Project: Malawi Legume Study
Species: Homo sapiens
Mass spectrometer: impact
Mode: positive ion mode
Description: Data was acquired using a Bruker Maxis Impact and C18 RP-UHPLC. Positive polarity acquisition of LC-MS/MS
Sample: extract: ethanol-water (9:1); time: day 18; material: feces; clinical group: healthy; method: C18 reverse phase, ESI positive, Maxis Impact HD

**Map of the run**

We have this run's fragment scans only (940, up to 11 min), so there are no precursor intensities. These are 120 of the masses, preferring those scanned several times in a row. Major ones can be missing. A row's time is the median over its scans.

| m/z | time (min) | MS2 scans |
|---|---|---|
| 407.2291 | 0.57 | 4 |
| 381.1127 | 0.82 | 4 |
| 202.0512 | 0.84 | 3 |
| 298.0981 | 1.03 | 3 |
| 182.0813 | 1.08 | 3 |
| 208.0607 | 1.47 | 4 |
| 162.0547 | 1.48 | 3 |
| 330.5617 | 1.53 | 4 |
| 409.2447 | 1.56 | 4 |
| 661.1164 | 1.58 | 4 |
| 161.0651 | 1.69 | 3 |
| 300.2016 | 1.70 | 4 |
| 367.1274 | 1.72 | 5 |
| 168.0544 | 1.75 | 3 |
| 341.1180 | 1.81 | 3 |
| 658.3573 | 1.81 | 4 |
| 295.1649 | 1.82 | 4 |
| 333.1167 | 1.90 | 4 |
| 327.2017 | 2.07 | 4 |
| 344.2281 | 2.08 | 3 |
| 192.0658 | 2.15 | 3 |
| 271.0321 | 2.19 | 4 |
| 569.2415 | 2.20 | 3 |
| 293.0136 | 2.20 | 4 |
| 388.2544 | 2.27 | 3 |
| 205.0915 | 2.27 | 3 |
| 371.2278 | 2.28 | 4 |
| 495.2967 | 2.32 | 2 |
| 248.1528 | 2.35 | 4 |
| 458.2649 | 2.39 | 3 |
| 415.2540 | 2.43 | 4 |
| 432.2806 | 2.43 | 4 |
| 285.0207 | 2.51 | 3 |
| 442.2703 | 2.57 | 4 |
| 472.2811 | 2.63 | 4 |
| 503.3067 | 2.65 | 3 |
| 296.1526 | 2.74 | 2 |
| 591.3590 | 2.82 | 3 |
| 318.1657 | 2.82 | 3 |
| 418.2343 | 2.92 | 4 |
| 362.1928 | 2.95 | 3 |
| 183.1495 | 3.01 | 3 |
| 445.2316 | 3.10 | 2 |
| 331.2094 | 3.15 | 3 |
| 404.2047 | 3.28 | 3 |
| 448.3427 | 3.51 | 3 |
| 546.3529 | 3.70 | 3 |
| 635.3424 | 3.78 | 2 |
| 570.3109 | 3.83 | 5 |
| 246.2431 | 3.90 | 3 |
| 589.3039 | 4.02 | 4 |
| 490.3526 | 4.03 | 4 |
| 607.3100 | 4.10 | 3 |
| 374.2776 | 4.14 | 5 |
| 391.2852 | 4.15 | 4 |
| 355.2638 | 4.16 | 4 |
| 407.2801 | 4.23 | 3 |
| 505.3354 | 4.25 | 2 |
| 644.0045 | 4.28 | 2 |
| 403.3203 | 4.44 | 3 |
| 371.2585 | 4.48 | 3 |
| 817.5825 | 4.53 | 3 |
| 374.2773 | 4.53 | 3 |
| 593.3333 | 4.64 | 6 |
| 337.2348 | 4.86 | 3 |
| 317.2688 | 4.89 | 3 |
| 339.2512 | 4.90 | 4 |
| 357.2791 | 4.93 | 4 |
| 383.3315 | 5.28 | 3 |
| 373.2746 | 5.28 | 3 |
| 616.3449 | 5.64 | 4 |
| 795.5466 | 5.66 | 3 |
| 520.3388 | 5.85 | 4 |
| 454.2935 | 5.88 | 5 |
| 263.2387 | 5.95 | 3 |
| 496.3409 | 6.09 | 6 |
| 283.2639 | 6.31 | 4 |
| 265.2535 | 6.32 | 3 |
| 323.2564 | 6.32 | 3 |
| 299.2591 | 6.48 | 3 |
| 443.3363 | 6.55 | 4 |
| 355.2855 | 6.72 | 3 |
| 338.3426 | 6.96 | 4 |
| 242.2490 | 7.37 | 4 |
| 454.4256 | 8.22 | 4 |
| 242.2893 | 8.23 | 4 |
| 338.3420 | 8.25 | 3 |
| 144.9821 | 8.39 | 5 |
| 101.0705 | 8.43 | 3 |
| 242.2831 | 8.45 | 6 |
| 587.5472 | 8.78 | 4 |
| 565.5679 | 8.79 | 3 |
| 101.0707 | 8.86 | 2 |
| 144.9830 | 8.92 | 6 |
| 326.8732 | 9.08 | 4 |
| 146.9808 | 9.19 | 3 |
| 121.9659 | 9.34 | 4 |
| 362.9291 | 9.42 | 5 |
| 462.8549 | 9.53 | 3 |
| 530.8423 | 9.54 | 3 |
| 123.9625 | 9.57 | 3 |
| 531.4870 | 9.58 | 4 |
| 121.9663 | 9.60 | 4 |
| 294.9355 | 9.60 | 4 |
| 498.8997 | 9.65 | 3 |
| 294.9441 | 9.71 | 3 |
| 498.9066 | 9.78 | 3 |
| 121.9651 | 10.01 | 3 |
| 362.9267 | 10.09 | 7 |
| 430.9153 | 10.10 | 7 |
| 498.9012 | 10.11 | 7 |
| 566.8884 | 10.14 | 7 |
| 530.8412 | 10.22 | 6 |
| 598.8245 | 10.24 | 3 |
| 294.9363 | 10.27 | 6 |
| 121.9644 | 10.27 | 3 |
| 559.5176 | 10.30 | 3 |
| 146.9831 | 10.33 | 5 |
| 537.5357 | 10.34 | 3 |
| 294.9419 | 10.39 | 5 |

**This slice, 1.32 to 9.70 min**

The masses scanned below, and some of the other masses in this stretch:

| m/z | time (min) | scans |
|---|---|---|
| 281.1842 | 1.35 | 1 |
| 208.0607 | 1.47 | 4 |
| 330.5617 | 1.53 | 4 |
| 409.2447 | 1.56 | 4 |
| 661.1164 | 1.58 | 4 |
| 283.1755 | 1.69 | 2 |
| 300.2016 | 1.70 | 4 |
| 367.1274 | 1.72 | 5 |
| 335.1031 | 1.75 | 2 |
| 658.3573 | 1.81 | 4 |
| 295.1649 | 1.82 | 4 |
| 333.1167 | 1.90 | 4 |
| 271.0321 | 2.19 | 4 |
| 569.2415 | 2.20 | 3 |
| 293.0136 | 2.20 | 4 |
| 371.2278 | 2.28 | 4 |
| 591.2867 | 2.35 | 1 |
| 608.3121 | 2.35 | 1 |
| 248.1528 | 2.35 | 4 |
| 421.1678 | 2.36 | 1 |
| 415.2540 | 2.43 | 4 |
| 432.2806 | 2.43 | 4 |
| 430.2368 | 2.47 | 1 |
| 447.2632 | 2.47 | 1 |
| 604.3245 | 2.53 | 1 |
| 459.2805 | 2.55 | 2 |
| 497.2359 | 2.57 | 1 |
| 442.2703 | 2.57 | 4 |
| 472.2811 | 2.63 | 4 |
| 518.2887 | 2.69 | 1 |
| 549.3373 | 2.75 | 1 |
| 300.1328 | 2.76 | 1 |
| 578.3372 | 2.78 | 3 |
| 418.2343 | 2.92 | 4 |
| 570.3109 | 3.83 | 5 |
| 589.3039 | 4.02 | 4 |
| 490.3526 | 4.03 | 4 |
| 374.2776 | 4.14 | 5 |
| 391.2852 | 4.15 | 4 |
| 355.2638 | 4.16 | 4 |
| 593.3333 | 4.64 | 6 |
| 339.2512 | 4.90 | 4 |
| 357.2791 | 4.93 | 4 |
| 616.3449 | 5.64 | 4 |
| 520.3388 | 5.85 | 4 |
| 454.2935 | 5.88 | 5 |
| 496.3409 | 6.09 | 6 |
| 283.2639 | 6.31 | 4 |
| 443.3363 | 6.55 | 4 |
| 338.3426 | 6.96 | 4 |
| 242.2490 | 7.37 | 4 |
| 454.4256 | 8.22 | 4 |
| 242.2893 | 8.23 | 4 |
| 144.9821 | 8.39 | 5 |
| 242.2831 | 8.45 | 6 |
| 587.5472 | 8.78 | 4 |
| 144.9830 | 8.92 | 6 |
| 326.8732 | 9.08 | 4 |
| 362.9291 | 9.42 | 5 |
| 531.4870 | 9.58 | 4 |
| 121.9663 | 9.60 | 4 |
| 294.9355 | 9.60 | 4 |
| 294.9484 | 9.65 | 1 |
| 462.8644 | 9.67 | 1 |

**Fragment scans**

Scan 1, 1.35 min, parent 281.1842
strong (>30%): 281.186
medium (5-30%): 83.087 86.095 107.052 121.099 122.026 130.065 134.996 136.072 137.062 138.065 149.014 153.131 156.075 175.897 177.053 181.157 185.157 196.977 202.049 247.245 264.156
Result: Best ion formula, uncertain: C15H25N2O3+. This scan alone may not settle the call.

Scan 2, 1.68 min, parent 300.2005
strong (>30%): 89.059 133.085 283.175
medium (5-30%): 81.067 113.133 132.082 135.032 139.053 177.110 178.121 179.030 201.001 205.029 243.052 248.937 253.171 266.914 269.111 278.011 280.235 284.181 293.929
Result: Likely Hexaethylene glycol, OCCOCCOCCOCCOCCOCCO (C12H26O7, [M+NH4]+). Likely class: Organooxygen compounds. This scan alone may not settle the call.
Structure candidates for C12H26O7 [M+NH4]+, most likely first: 87% Hexaethylene glycol, OCCOCCOCCOCCOCCOCCO; 13% none of these
Fragment ions: 283.175 = C12H27O7+ loss of NH3; 133.085 = C6H13O3+; 113.133 = C8H17+; 89.059 = C4H9O2+

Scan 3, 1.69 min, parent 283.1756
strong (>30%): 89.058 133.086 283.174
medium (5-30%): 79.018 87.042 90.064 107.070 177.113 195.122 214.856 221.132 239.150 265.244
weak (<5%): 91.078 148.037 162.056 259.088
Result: Elutes with scan 2, and the two masses fit one molecule, C12H26O7, as [M+NH4]+ there and [M+H]+ here. The ion is then C12H27O7+.
Fragment ions: 283.174 = C12H27O7+ (precursor); 239.150 = C10H23O6+ loss of C2H4O; 195.122 = C8H19O5+ loss of C4H8O2; 177.113 = C8H17O4+ loss of C4H10O3; 133.086 = C6H13O3+ loss of C6H14O4; 107.070 = C4H11O3+ loss of C8H16O4; 79.018 = C5H3O+

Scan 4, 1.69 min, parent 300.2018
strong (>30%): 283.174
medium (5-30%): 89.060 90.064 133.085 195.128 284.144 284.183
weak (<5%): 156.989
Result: [M+NH4]+ of C12H26O7; best candidate, uncertain: Hexaethylene glycol, OCCOCCOCCOCCOCCOCCO. This ion alone may not settle the call.
Fragment ions: 283.174 = C12H27O7+ loss of NH3; 133.085 = C6H13O3+; 89.060 = C4H9O2+

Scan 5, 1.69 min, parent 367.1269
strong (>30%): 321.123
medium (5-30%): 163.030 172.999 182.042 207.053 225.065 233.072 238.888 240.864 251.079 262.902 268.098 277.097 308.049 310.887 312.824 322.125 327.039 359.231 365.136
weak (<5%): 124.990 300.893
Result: Ranked ion formulas (unconfirmed): C18H18F3N2O3+ 0.41. Losses from the precursor: CH2O2 to 321.123.

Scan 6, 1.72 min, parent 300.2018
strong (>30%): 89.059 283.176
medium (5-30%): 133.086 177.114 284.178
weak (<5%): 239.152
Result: [M+NH4]+ of C12H26O7; best candidate, uncertain: Hexaethylene glycol, OCCOCCOCCOCCOCCOCCO. This ion alone may not settle the call.
Fragment ions: 283.176 = C12H27O7+ loss of NH3; 133.086 = C6H13O3+; 89.059 = C4H9O2+

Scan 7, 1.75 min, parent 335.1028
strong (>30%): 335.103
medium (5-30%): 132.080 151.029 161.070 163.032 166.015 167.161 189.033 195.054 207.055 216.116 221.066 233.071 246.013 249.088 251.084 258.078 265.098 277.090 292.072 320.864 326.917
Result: Unassigned.

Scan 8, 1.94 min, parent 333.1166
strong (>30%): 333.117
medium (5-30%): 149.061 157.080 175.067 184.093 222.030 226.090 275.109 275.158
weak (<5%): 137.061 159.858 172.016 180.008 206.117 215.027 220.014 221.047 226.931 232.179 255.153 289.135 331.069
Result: Not annotated.

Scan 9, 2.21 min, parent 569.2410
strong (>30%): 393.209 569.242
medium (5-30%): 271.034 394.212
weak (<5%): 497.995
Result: Ion C22H42NaO15+, likely [M+Na]+ of C22H42O15; structure open. This scan alone may not settle the call.
Structure candidates for C22H42O15 [M+Na]+, most likely first: 11% O=C(O)C1OC(OCCOCCOCCOCCOCCOCCOCCOCCO)C(O)C(O)C1O (in silico); 89% none of these
Fragment ions: 569.242 = C22H42NaO15+ (precursor); 393.209 = C16H34NaO9+ loss of C6H8O6

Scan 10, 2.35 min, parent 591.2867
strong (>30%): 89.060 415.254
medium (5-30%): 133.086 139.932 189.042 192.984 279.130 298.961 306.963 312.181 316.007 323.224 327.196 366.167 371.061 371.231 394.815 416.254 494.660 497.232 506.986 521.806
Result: Losses from the precursor: C6H8O6 to 415.254. Low-mass fragments fit 89.060 C4H9O2+. Commonly read as 89.060 (polyethylene glycol unit), though other structures fit.

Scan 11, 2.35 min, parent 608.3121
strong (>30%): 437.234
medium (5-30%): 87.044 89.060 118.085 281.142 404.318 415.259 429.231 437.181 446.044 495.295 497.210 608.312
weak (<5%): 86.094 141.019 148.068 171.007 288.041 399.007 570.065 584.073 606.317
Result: Low-mass fragments fit 118.085 C5H12NO2+, 89.060 C4H9O2+, 87.044 C4H7O2+.

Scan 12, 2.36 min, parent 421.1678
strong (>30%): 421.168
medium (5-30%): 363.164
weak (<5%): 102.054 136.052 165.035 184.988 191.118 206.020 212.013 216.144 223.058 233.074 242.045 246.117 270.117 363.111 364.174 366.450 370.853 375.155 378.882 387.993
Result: Low-mass fragments fit 102.054 C4H8NO2+.

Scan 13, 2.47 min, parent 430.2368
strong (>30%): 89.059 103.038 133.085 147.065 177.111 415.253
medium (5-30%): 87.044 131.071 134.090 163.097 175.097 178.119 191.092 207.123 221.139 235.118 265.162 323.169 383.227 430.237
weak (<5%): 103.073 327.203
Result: Low-mass fragments fit 103.038 C4H7O3+, 89.059 C4H9O2+, 87.044 C4H7O2+. Commonly read as 89.059 (polyethylene glycol unit), though other structures fit.

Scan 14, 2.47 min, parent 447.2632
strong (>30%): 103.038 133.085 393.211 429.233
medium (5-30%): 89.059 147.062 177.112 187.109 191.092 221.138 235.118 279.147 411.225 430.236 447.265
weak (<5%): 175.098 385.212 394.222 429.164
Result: Ranked ion formulas (unconfirmed): C20H39N4O5S+ 0.29. Low-mass fragments fit 89.059 C4H9O2+. Commonly read as 89.059 (polyethylene glycol unit), though other structures fit.

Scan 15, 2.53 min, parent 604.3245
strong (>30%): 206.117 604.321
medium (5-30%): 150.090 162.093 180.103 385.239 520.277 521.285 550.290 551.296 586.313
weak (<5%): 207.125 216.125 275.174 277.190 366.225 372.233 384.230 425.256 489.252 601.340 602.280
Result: Ranked ion formulas (unconfirmed): C29H51NO10P+ 0.62; C31H46N3O9+ 0.13. Top candidate: [M+H]+ of C29H50NO10P. Under C29H51NO10P+: peaks explained: 586.313 C29H49NO9P+, 521.285 C25H46O9P+, 384.230 C20H35NO4P+, 372.233 C19H35NO4P+, 216.125 C10H18NO4+, 206.117 C12H16NO2+, 180.103 C10H14NO2+, 150.090 C9H12NO+. Losses from the precursor: H2O to 586.313, 3 H2O to 550.290.

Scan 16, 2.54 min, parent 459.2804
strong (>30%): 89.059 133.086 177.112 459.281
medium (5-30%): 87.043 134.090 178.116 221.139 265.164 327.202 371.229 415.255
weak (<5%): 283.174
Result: Neutral formula C20H42O11 ([M+H]+); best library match decaethylene glycol, SMILES OCCOCCOCCOCCOCCOCCOCCOCCOCCOCCO. No standard was run, so an isomer is possible. Compound class: Organic oxygen compounds > Organooxygen compounds.
Fragment ions: 459.281 = C20H43O11+ (precursor); 415.255 = C18H39O10+ loss of C2H4O; 371.229 = C16H35O9+ loss of C4H8O2; 327.202 = C14H31O8+ loss of C6H12O3; 283.174 = C12H27O7+ loss of C8H16O4; 265.164 = C12H25O6+ loss of C8H18O5; 221.139 = C10H21O5+; 177.112 = C8H17O4+; 133.086 = C6H13O3+; 89.059 = C4H9O2+; 87.043 = C4H7O2+

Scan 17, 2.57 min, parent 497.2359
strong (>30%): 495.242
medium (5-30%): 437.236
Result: Appears at about the same time as scan 16, and the two masses fit one molecule, C20H42O11, as [M+H]+ there and [M+K]+ here. So this ion is probably C20H42KO11+.

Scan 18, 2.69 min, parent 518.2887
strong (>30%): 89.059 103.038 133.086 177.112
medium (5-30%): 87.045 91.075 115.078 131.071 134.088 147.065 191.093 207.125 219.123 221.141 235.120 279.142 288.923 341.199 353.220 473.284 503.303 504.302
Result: Low-mass fragments fit 91.075 C4H11O2+, 89.059 C4H9O2+, 87.045 C4H7O2+. Commonly read as 89.059 (polyethylene glycol unit), though other structures fit.

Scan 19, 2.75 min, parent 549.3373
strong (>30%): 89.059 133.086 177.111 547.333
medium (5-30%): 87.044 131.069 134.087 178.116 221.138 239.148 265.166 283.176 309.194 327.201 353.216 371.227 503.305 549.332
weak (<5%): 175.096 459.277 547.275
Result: Low-mass fragments fit 89.059 C4H9O2+, 87.044 C4H7O2+. Commonly read as 89.059 (polyethylene glycol unit), though other structures fit.

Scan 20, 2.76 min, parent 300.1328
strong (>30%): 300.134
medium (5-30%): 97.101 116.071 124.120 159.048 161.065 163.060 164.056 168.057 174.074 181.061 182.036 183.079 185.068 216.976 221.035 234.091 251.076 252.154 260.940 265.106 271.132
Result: Low-mass fragments fit 116.071 C5H10NO2+, 97.101 C7H13+.

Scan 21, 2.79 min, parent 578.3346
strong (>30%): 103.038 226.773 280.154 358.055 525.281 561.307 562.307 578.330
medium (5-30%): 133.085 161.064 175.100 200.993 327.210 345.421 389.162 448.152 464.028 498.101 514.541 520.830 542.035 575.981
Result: Losses from the precursor: NH3 to 561.307. Low-mass fragments fit 103.038 C4H7O3+.

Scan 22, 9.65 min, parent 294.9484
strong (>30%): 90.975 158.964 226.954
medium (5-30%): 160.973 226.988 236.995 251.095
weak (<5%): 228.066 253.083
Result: Reads as inorganic or metal-containing ion.

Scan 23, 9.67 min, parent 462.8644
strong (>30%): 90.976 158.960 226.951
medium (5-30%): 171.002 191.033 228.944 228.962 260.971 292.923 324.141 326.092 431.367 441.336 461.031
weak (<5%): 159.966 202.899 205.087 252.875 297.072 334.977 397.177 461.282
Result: Reads as inorganic or metal-containing ion.

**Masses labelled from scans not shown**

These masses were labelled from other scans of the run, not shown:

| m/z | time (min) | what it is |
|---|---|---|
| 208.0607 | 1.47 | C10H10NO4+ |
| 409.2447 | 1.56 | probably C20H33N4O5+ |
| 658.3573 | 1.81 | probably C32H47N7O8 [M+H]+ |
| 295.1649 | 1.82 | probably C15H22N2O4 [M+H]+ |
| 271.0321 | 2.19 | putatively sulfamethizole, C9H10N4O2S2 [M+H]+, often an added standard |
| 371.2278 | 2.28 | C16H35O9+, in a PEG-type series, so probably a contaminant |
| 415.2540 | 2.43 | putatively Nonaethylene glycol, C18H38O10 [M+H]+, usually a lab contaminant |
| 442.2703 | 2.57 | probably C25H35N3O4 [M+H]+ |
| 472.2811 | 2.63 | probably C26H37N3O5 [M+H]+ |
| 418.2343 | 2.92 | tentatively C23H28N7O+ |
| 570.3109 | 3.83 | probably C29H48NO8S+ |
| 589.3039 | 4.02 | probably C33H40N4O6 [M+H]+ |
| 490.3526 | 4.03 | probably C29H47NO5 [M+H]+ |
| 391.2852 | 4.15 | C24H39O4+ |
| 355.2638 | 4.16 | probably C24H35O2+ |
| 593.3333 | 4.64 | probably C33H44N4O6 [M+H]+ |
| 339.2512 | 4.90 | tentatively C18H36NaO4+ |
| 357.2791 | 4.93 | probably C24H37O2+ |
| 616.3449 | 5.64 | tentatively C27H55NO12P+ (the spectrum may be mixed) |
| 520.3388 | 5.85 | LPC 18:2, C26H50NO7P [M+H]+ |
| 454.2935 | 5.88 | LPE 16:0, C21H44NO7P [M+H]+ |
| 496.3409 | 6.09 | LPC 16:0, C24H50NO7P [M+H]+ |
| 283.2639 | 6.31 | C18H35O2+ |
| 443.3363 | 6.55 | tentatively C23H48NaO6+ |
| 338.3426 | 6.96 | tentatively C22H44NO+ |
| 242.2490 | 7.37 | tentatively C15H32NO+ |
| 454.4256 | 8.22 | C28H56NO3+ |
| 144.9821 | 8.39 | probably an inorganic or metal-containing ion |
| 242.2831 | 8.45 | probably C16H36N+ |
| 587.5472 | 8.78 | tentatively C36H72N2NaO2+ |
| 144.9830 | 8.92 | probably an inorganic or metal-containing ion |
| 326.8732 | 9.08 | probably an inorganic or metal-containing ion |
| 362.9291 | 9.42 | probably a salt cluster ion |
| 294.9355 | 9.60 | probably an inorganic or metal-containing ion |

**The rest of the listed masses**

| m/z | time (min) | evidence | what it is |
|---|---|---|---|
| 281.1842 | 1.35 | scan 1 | tentatively C15H25N2O3+ |
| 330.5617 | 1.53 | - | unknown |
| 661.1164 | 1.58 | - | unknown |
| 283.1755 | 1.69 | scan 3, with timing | probably [M+H]+ of the molecule that gives 300.2016 (likely Hexaethylene glycol), usually a lab contaminant |
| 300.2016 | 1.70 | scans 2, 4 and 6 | likely Hexaethylene glycol, C12H26O7 [M+NH4]+, usually a lab contaminant |
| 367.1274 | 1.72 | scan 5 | unknown |
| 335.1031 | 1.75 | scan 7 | unknown |
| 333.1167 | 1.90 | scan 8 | unknown |
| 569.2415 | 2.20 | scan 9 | probably C22H42O15 [M+Na]+ |
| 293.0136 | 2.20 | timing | probably [M+Na]+ of the molecule that gives 271.0321 (putatively sulfamethizole), often an added standard |
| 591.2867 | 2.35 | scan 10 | unknown |
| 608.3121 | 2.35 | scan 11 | unknown |
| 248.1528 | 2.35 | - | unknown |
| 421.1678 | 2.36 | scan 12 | unknown |
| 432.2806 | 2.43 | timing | probably [M+NH4]+ of the molecule that gives 415.2540 (putatively Nonaethylene glycol), usually a lab contaminant |
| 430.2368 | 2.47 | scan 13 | unknown |
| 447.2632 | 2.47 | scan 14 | unknown |
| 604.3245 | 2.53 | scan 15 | unknown |
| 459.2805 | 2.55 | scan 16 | putatively decaethylene glycol, C20H42O11 [M+H]+, usually a lab contaminant |
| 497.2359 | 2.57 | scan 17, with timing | probably [M+K]+ of the molecule that gives 459.2805 (putatively decaethylene glycol), usually a lab contaminant |
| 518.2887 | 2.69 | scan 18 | unknown |
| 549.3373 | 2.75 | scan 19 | unknown |
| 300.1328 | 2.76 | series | likely an ethoxylated polymer, one of a series 44.026 Da apart in neutral mass |
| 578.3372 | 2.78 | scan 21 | unknown |
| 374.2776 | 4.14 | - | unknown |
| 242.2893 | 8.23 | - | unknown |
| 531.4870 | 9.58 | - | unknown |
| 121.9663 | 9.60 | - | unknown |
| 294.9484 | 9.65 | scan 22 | probably an inorganic or metal-containing ion |
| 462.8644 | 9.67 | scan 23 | probably an inorganic or metal-containing ion |

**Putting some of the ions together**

- At 1.70 min, 2 masses probably come from one molecule, likely Hexaethylene glycol (C12H26O7), usually a lab contaminant: 300.2016 [M+NH4]+ and 283.1755 [M+H]+.
- At 2.19 min, 2 masses probably come from one molecule, putatively sulfamethizole (C9H10N4O2S2), often an added standard: 271.0321 [M+H]+ and 293.0136 [M+Na]+.
- At 2.43 min, 2 masses probably come from one molecule, putatively Nonaethylene glycol (C18H38O10), usually a lab contaminant: 415.2540 [M+H]+ and 432.2806 [M+NH4]+.
- At 2.55 min, 2 masses probably come from one molecule, putatively decaethylene glycol (C20H42O11), usually a lab contaminant: 459.2805 [M+H]+ and 497.2359 [M+K]+.